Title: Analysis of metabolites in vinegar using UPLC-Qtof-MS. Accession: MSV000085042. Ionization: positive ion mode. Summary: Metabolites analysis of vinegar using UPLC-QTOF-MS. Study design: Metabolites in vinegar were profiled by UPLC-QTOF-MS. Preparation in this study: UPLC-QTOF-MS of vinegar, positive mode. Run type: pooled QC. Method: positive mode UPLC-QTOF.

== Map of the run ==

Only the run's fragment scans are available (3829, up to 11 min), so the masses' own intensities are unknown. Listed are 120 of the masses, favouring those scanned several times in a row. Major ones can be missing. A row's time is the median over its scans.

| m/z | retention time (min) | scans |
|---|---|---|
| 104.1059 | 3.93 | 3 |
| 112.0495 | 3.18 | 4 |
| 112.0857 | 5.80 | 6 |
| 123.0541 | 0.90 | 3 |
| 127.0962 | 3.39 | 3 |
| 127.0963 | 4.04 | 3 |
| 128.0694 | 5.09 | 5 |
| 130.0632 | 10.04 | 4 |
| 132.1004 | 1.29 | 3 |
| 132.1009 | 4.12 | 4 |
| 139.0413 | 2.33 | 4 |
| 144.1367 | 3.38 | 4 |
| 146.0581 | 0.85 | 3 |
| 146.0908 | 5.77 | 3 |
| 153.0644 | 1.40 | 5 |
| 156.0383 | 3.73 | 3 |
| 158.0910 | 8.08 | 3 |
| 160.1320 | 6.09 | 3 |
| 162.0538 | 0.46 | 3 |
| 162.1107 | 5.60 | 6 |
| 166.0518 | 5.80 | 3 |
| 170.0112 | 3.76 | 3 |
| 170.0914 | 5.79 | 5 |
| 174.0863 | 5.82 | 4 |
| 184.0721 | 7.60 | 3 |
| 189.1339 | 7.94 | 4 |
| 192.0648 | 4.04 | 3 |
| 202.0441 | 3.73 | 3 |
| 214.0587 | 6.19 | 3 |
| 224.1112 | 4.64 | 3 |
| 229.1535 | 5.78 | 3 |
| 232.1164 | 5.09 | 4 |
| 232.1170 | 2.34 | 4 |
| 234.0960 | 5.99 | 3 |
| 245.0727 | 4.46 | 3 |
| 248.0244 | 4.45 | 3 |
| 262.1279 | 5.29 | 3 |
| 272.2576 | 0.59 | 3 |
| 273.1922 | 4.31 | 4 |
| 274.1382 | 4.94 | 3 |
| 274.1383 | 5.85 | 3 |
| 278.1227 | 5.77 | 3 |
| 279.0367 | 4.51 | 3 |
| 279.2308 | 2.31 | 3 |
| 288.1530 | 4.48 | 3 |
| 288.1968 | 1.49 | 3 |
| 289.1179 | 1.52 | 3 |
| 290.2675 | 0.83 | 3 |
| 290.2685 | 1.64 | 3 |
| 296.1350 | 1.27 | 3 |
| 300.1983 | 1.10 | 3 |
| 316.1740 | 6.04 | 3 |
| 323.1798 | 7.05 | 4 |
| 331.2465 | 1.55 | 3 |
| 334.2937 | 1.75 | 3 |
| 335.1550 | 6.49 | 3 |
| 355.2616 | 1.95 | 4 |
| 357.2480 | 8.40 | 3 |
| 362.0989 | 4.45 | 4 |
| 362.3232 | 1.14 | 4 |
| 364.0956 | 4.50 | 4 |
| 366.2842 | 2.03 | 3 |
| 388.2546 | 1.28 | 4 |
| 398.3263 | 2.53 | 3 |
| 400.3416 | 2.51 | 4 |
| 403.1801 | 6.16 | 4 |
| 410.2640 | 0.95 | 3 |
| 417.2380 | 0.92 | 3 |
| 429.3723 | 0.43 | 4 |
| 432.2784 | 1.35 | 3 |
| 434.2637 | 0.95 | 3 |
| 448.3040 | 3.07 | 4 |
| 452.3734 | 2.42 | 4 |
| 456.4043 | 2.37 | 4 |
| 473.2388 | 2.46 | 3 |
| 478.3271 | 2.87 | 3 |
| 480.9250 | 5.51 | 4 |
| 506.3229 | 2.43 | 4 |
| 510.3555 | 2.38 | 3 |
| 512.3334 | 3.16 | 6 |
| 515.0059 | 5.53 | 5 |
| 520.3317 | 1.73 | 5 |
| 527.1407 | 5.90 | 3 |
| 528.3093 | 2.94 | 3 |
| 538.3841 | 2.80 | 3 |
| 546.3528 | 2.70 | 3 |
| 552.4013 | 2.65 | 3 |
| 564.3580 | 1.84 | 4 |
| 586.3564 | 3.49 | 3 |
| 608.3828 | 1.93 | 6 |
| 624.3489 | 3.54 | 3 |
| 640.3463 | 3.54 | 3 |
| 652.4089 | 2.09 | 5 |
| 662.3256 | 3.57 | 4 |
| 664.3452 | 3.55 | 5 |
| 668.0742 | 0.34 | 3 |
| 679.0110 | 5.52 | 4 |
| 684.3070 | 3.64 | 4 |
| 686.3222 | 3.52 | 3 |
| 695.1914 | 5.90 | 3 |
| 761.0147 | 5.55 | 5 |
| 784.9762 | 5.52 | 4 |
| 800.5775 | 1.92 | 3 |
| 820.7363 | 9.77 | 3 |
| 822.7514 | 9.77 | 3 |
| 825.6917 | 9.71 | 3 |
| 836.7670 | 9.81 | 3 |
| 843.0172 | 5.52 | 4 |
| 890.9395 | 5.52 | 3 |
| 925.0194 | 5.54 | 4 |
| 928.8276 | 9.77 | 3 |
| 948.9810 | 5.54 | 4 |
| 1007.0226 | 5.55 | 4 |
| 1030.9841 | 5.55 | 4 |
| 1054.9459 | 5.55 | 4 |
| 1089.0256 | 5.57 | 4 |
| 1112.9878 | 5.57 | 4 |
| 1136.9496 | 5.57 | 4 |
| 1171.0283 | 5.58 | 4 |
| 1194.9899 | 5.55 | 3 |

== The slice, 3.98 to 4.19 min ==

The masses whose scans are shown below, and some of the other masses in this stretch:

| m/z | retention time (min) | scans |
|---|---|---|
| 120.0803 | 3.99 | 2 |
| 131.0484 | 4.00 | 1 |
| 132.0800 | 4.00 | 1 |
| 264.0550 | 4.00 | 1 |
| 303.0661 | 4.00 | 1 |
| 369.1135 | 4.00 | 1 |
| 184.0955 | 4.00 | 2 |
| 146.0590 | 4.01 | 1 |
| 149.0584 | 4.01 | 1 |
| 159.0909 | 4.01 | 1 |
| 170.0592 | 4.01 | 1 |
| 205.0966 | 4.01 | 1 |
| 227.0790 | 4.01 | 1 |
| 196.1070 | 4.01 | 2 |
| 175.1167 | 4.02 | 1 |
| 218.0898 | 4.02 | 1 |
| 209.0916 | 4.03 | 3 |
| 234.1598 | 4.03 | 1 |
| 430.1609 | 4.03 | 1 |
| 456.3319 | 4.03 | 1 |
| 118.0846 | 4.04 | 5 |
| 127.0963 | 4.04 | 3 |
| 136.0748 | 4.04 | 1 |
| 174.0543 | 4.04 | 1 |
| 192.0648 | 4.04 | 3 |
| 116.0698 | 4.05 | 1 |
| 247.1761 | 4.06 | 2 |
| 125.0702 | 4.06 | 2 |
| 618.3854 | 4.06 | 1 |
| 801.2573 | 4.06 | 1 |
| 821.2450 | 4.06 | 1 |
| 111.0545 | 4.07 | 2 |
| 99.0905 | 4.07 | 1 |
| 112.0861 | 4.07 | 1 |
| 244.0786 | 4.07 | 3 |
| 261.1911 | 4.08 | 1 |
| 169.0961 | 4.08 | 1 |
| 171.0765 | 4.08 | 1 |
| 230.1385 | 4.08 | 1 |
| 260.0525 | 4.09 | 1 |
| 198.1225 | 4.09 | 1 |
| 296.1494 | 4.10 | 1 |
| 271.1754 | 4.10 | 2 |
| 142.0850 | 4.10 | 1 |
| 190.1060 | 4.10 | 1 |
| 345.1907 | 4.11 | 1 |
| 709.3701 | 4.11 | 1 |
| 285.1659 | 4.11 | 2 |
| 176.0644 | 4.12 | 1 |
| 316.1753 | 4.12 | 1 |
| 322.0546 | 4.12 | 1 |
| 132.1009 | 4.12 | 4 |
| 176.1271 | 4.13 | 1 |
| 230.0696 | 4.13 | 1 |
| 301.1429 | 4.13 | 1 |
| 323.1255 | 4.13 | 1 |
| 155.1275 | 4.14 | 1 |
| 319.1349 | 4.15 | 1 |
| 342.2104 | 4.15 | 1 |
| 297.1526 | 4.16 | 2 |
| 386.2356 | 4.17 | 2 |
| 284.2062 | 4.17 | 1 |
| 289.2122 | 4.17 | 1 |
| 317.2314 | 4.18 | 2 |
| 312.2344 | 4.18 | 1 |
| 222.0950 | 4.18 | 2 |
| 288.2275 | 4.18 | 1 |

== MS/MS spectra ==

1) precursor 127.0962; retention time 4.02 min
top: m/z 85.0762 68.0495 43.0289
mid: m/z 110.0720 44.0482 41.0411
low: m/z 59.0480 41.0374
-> C5H11N4+; most likely C5H10N4 as [M+H]+. No structure assigned.
Peak assignments: 44.0482 = C2H6N+ loss of C3H5N3 | 68.0495 = C4H6N+ loss of CH5N3 | 85.0762 = C4H9N2+ loss of CH2N2 | 110.0720 = C5H8N3+ loss of NH3
Candidates for C5H10N4 [M+H]+, with the chance of each: 2-(3-cyanopropyl)guanidine, N#CCCCN=C(N)N, p=38% | CC1CC=NN1C(=N)N (in silico), p=3% | something else, p=59%

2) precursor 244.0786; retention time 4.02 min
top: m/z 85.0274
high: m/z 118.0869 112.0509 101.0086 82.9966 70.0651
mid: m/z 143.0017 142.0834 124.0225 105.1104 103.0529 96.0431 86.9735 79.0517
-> By mass alone: 118.0869 C5H12NO2+, 70.0651 C4H8N+. Possible markers: 70.0651 (proline immonium). Tentative formulas, best first: C10H14NO6+ 0.41. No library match.

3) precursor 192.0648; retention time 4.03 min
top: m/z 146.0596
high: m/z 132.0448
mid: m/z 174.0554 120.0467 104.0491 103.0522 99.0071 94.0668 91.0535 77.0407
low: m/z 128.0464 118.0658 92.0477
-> Ion formula C10H10NO3+; adduct and structure open.
Peak assignments: 91.0535 = C7H7+ | 99.0071 = C4H3O3+ loss of C6H7N | 103.0522 = C8H7+ loss of C2H3NO3 | 104.0491 = C7H6N+ loss of C3H4O3 | 132.0448 = C8H6NO+ loss of C2H4O2 | 146.0596 = C9H8NO+ loss of CH2O2 | 174.0554 = C10H8NO2+ loss of H2O

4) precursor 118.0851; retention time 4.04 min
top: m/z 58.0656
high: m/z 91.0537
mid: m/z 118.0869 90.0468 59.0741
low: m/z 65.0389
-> Ion formula probably C5H12NO2+.
Peak assignments: 58.0656 = C3H8N+ loss of C2H4O2 | 118.0869 = C5H12NO2+ precursor

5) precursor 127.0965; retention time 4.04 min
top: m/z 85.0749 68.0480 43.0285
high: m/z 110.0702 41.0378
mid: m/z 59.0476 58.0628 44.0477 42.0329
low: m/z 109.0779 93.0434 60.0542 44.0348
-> C5H11N4+; most likely C5H10N4 as [M+H]+. No structure assigned.
Peak assignments: 41.0378 = C3H5+ loss of C2H6N4 | 42.0329 = C2H4N+ loss of C3H7N3 | 44.0477 = C2H6N+ loss of C3H5N3 | 68.0480 = C4H6N+ loss of CH5N3 | 85.0749 = C4H9N2+ loss of CH2N2 | 110.0702 = C5H8N3+ loss of NH3
Candidates for C5H10N4 [M+H]+, with the chance of each: 2-(3-cyanopropyl)guanidine, N#CCCCN=C(N)N, p=37% | CC1CC=NN1C(=N)N (in silico), p=3% | something else, p=60%

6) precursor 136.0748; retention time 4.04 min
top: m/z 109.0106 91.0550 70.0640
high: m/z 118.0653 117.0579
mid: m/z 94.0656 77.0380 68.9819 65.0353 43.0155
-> Ion formula C8H10NO+; adduct and structure open.
Peak assignments: 70.0640 = C4H8N+ loss of C4H2O | 77.0380 = C6H5+ loss of C2H5NO | 91.0550 = C7H7+ loss of CH3NO | 94.0656 = C6H8N+ loss of C2H2O | 118.0653 = C8H8N+ loss of H2O

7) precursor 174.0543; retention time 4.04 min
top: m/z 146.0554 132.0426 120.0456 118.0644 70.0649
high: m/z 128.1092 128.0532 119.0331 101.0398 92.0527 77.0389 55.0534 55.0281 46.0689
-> Ion formula probably C10H8NO2+. Possibly formed in the source.

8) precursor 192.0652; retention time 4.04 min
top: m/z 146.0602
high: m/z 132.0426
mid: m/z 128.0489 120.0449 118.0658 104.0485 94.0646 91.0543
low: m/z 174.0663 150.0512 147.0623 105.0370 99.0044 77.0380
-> Ion formula C10H10NO3+; adduct and structure open.
Peak assignments: 91.0543 = C7H7+ | 94.0646 = C6H8N+ loss of C4H2O3 | 104.0485 = C7H6N+ loss of C3H4O3 | 118.0658 = C8H8N+ loss of C2H2O3 | 120.0449 = C7H6NO+ loss of C3H4O2 | 128.0489 = C9H6N+ loss of CH2O2 + H2O | 132.0426 = C8H6NO+ loss of C2H4O2 | 146.0602 = C9H8NO+ loss of CH2O2

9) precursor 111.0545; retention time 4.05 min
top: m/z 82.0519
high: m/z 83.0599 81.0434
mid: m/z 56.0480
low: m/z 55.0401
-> C5H7N2O+; most likely C5H6N2O as [M+H]+. No structure assigned. Class: Azoles.
Peak assignments: 56.0480 = C3H6N+ loss of C2HNO | 81.0434 = C4H5N2+ loss of CH2O | 83.0599 = C4H7N2+ loss of CO
Candidates for C5H6N2O [M+H]+, with the chance of each: Imidazole-4-acetaldehyde, O=CCc1c[nH]cn1, p=49% | something else, p=51%

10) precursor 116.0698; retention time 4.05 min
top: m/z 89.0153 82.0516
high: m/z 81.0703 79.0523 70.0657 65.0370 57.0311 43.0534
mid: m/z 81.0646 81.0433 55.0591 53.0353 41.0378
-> Ion formula C5H10NO2+; adduct and structure open. Possibly formed in the source. Some main peaks are unassigned, so the spectrum may be mixed.

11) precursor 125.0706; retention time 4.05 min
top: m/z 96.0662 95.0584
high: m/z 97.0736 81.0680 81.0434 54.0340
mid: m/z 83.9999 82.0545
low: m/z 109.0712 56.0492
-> C6H9N2O+; most likely C6H8N2O as [M+H]+. No structure assigned. Class: Azoles.
Peak assignments: 54.0340 = C3H4N+ loss of C3H5NO | 81.0434 = C4H5N2+ loss of C2H4O | 95.0584 = C5H7N2+ loss of CH2O
Candidates for C6H8N2O [M+H]+, with the chance of each: 2-(3-methylimidazol-4-yl)acetaldehyde, Cn1cncc1CC=O, p=19% | Cn1cnc(CC=O)c1, p=19% | 4-methylpyrazine-1-carbaldehyde, CN1C=CN(C=O)C=C1, p=3% | something else, p=59%

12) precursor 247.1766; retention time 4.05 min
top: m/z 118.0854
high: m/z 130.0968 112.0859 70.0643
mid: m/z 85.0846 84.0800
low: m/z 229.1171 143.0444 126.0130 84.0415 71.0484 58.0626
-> By mass alone: 118.0854 C5H12NO2+, 84.0800 C5H10N+, 70.0643 C4H8N+. Possible markers: 70.0643 (proline immonium). Formula: undetermined. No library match.

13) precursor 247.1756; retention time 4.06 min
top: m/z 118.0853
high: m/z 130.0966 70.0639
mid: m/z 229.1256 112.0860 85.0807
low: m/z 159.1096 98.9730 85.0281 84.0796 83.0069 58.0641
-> By mass alone: 118.0853 C5H12NO2+, 70.0639 C4H8N+. Possible markers: 70.0639 (proline immonium). Tentative formulas, best first: C10H23N4O3+ 0.33. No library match.

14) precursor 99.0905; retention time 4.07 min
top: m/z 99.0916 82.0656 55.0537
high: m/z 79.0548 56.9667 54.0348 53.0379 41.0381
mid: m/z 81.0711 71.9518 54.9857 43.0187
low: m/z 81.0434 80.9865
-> C5H11N2+; most likely C5H10N2 as [M+H]+. No structure assigned.
Peak assignments: 41.0381 = C3H5+ loss of C2H6N2 | 53.0379 = C4H5+ loss of CH6N2 | 54.0348 = C3H4N+ loss of C2H7N | 55.0537 = C4H7+ loss of CH4N2 | 82.0656 = C5H8N+ loss of NH3 | 99.0916 = C5H11N2+ precursor

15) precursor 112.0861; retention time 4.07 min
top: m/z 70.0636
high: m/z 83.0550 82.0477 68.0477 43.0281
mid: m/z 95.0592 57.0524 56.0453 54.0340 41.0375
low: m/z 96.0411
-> C5H10N3+; most likely C5H9N3 as [M+H]+. No structure assigned.
Peak assignments: 41.0375 = C3H5+ loss of C2H5N3 | 54.0340 = C3H4N+ loss of C2H6N2 | 68.0477 = C4H6N+ loss of CH4N2 | 70.0636 = C4H8N+ loss of CH2N2 | 95.0592 = C5H7N2+ loss of NH3
Candidates for C5H9N3 [M+H]+, with the chance of each: Histamine, NCCc1c[nH]cn1, p=25% | 2,5-dihydropyrrole-1-carboximidamide, N=C(N)N1CC=CC1, p=10% | 5-imino-3,4-dihydro-2H-pyridin-6-amine, N=C1CCCN=C1N, p=3% | something else, p=62%

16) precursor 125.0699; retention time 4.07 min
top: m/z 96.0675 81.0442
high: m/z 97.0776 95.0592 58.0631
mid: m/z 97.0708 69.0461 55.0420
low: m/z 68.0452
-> C6H9N2O+; most likely C6H8N2O as [M+H]+. No structure assigned.
Peak assignments: 58.0631 = C3H8N+ loss of C3HNO | 69.0461 = C3H5N2+ loss of C3H4O | 81.0442 = C4H5N2+ loss of C2H4O | 95.0592 = C5H7N2+ loss of CH2O

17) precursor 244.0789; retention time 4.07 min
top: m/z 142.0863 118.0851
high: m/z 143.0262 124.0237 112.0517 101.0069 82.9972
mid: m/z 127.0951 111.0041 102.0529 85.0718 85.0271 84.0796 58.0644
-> C8H15NNaO6+; most likely C8H15NO6 as [M+Na]+. No structure assigned. Another ion of the same compound would help confirm this.
Peak assignments: 58.0644 = C3H8N+ | 84.0796 = C5H10N+ | 102.0529 = C4H8NO2+ | 111.0041 = C3H4NaO3+ | 118.0851 = C5H12NO2+ | 124.0237 = C2H6NO5+ | 142.0863 = C7H12NO2+

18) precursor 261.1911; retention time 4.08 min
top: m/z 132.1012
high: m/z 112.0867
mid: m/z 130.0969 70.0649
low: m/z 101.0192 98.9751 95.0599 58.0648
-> By mass alone: 70.0649 C4H8N+. Tentative formulas, best first: C11H25N4O3+ 0.35. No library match.

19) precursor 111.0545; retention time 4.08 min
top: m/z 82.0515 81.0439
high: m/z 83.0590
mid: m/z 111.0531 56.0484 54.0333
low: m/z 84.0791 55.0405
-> C5H7N2O+; most likely C5H6N2O as [M+H]+. No structure assigned.
Peak assignments: 54.0333 = C3H4N+ loss of C2H3NO | 56.0484 = C3H6N+ loss of C2HNO | 81.0439 = C4H5N2+ loss of CH2O | 83.0590 = C4H7N2+ loss of CO | 111.0531 = C5H7N2O+ precursor
Candidates for C5H6N2O [M+H]+, with the chance of each: Imidazole-4-acetaldehyde, O=CCc1c[nH]cn1, p=49% | something else, p=51%

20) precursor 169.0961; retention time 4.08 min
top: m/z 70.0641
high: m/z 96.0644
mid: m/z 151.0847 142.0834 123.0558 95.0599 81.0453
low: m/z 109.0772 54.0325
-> C8H13N2O2+; most likely C8H12N2O2 as [M+H]+. No structure assigned.
Peak assignments: 70.0641 = C4H8N+ loss of C4H5NO2 | 81.0453 = C4H5N2+ loss of C4H8O2 | 95.0599 = C5H7N2+ loss of C3H6O2 | 123.0558 = C6H7N2O+ loss of C2H6O | 151.0847 = C8H11N2O+ loss of H2O
Candidates for C8H12N2O2 [M+H]+, with the chance of each: ethyl (E)-2-cyano-3-(dimethylamino)prop-2-enoate, CCOC(=O)C(C#N)=CN(C)C, p=5% | ethyl 2-cyanopyrrolidine-1-carboxylate, CCOC(=O)N1CCCC1C#N, p=5% | something else, p=90%

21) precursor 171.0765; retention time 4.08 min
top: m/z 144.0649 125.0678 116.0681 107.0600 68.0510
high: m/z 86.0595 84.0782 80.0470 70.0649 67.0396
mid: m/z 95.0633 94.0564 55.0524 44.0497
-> C7H11N2O3+; most likely C7H10N2O3 as [M+H]+. No structure assigned.
Peak assignments: 44.0497 = C2H6N+ | 55.0524 = C4H7+ | 68.0510 = C4H6N+ | 70.0649 = C4H8N+ | 86.0595 = C4H8NO+ loss of C3H3NO2 | 107.0600 = C6H7N2+ loss of CH2O2 + H2O | 144.0649 = C6H10NO3+ loss of HCN
Candidates for C7H10N2O3 [M+H]+, with the chance of each: 1-(cyanomethyl)-4-hydroxypyrrolidine-2-carboxylic acid, N#CCN1CC(O)CC1C(=O)O, p=8% | O=C(O)CCCC1NC=NC1=O (in silico), p=5% | something else, p=87%

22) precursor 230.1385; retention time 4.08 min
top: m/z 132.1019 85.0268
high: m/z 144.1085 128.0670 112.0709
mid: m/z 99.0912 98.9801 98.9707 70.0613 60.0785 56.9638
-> By mass alone: 99.0912 C5H11N2+. Tentative formulas, best first: C11H20NO4+ 0.20. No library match.

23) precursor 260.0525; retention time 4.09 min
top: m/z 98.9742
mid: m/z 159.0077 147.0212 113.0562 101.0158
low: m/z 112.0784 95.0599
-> Elutes with scan 17, and together they fit one molecule, C8H15NO6, as [M+Na]+ there and [M+K]+ here. Without that clue: Ion formula probably C11H11NNaO5+. Another ion of the same compound would help confirm this. Some main peaks are unassigned, so the spectrum may be mixed.

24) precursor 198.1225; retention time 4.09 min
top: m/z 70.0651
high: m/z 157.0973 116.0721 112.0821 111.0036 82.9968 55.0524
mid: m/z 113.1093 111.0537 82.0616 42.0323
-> By mass alone: 70.0651 C4H8N+, 55.0524 C4H7+, 42.0323 C2H4N+. Possible markers: 70.0651 (proline immonium). Formula: undetermined. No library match.

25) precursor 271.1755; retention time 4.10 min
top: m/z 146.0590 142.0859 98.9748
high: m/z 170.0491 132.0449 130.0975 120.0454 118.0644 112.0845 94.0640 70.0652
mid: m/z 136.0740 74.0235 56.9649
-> By mass alone: 74.0235 C2H4NO2+, 70.0652 C4H8N+. Possible markers: 70.0652 (proline immonium). Formula: undetermined. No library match.

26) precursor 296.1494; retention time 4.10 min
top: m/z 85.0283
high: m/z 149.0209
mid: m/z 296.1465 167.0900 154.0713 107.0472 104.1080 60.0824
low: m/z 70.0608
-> Ion formula C15H22NO5+; adduct and structure open.
Peak assignments: 60.0824 = C3H10N+ | 85.0283 = C4H5O2+ | 104.1080 = C5H14NO+ | 107.0472 = C7H7O+ | 149.0209 = C8H5O3+ | 154.0713 = C4H12NO5+ | 167.0900 = C6H15O5+ | 296.1465 = C15H22NO5+ precursor
Candidates for C15H21NO5 [M+H]+, with the chance of each: 4-hydroxyphenylacetoylcarnitine, C[N+](C)(C)CC(CC(=O)[O-])OC(=O)Cc1ccc(O)cc1, p=28% | C[N+](C)(C)CC(CC(=O)[O-])OC(=O)Cc1cccc(O)c1 (in silico), p=3% | something else, p=69%

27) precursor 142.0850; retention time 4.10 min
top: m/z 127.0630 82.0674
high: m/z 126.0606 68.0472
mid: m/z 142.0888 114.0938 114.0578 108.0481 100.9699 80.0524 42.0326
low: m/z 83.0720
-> C7H12NO2+; most likely C7H11NO2 as [M+H]+. No structure assigned. Some main peaks are unassigned, so the spectrum may be mixed.

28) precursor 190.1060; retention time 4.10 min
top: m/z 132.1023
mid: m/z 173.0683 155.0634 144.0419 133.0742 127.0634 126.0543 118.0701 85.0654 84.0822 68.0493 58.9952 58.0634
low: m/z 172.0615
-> Mass differences fit C5H8O4 to 58.0634. Tentative formulas, best first: C8H16NO4+ 0.73. Under C8H16NO4+: assigned product ions: 132.1023 C6H14NO2+, 126.0543 C6H8NO2+, 85.0654 C5H9O+, 84.0822 C5H10N+, 68.0493 C4H6N+, 58.0634 C3H8N+. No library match.

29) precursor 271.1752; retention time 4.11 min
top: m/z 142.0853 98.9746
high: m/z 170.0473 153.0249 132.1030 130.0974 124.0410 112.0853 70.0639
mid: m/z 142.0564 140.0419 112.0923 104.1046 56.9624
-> By mass alone: 132.1030 C6H14NO2+, 70.0639 C4H8N+. Possible markers: 70.0639 (proline immonium). Formula: undetermined. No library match.

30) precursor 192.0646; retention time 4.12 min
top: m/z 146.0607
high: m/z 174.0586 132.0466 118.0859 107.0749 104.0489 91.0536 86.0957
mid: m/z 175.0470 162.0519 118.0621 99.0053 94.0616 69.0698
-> C10H10NO3+; most likely C10H9NO3 as [M+H]+. No structure assigned.
Peak assignments: 91.0536 = C7H7+ | 99.0053 = C4H3O3+ loss of C6H7N | 104.0489 = C7H6N+ loss of C3H4O3 | 146.0607 = C9H8NO+ loss of CH2O2

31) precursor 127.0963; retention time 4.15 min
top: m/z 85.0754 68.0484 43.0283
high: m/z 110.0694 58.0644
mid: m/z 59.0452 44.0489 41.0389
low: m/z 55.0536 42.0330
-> C5H11N4+; most likely C5H10N4 as [M+H]+. No structure assigned.
Peak assignments: 41.0389 = C3H5+ loss of C2H6N4 | 44.0489 = C2H6N+ loss of C3H5N3 | 58.0644 = C3H8N+ loss of C2H3N3 | 68.0484 = C4H6N+ loss of CH5N3 | 85.0754 = C4H9N2+ loss of CH2N2 | 110.0694 = C5H8N3+ loss of NH3
Candidates for C5H10N4 [M+H]+, with the chance of each: 2-(3-cyanopropyl)guanidine, N#CCCCN=C(N)N, p=37% | CC1CC=NN1C(=N)N (in silico), p=3% | something else, p=60%

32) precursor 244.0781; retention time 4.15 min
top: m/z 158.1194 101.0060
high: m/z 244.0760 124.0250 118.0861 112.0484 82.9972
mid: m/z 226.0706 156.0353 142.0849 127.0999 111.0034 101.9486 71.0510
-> C8H15NNaO6+; most likely C8H15NO6 as [M+Na]+. No structure assigned. Another ion of the same compound would help confirm this.
Peak assignments: 111.0034 = C3H4NaO3+ | 118.0861 = C5H12NO2+ | 124.0250 = C2H6NO5+ | 244.0760 = C8H15NNaO6+ precursor

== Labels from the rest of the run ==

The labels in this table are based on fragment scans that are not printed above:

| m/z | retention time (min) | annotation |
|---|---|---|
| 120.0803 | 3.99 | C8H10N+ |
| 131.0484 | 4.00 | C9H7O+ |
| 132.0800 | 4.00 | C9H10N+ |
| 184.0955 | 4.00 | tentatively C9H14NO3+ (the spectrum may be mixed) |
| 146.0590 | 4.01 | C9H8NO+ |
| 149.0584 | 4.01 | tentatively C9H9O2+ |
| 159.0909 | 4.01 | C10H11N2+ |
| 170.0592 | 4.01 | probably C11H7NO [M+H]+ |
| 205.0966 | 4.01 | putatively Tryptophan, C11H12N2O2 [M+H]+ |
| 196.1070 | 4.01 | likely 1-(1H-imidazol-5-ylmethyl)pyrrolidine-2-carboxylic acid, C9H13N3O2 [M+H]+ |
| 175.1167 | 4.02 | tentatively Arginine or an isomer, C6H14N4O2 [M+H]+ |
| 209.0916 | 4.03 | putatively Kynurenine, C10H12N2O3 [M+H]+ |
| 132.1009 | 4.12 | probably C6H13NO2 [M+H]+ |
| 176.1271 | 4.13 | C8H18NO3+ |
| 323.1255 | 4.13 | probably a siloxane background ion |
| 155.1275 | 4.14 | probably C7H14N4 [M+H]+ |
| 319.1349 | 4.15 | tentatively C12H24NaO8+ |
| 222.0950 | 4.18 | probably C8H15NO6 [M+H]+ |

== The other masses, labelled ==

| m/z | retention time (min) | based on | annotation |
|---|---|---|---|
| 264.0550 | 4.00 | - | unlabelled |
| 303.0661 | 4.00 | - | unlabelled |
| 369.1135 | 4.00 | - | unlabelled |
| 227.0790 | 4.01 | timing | probably [M+Na]+ of the molecule that gives 205.0966 (putatively Tryptophan) |
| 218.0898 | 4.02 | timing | probably [M+Na]+ of the molecule that gives 196.1070 (C9H13N3O2) |
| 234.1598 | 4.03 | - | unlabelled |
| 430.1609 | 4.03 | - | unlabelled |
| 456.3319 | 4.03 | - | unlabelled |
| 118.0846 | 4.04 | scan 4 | tentatively C5H12NO2+ |
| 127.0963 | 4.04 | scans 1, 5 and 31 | probably C5H10N4 [M+H]+ |
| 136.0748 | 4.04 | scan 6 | C8H10NO+ |
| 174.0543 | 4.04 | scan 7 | tentatively C10H8NO2+ |
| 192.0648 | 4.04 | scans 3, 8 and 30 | probably C10H9NO3 [M+H]+ |
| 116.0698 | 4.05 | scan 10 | probably C5H10NO2+ (the spectrum may be mixed) |
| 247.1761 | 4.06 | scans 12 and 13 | unlabelled |
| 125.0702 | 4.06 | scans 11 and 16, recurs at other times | probably C6H8N2O [M+H]+ (perhaps background, or a peak's tail) |
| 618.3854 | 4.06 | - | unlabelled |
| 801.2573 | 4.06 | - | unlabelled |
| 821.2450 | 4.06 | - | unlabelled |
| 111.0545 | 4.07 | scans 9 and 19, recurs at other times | probably C5H6N2O [M+H]+ (perhaps background, or a peak's tail) |
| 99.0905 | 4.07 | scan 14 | probably C5H10N2 [M+H]+ |
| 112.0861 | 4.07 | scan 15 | probably C5H9N3 [M+H]+ |
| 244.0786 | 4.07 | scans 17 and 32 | probably C8H15NO6 [M+Na]+ |
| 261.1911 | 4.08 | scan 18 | unlabelled |
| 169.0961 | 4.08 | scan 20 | probably C8H12N2O2 [M+H]+ |
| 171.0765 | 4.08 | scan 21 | probably C7H10N2O3 [M+H]+ |
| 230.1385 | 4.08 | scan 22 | unlabelled |
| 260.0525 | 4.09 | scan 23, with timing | tentatively C11H11NNaO5+ (the spectrum may be mixed), though it may just be [M+K]+ of the molecule that gives 244.0786 (C8H15NO6) |
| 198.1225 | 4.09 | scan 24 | unlabelled |
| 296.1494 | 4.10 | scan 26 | C15H22NO5+ |
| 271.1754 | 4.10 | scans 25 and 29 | unlabelled |
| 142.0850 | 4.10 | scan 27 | probably C7H11NO2 [M+H]+ (the spectrum may be mixed) |
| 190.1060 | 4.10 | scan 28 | unlabelled |
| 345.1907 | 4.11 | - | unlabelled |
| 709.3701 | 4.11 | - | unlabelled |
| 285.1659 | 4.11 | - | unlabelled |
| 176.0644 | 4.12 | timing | probably [M+2Na-H]+ of the molecule that gives 132.1009 (C6H13NO2) |
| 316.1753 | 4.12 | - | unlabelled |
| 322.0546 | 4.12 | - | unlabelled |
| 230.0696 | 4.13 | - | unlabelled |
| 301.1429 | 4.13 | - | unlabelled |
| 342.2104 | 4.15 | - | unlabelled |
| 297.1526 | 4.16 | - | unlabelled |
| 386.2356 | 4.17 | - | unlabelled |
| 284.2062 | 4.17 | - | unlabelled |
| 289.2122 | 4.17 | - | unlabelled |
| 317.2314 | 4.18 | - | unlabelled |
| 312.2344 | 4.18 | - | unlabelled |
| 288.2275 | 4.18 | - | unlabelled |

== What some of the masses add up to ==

- At 4.01 min, 2 masses probably come from one molecule, putatively Tryptophan (C11H12N2O2): 205.0966 [M+H]+ and 227.0790 [M+Na]+.
- At 4.01 min, 2 masses probably come from one molecule, likely 1-(1H-imidazol-5-ylmethyl)pyrrolidine-2-carboxylic acid (C9H13N3O2): 196.1070 [M+H]+ and 218.0898 [M+Na]+.
- At 4.12 min, 2 masses probably come from one molecule, C6H13NO2: 132.1009 [M+H]+ and 176.0644 [M+2Na-H]+.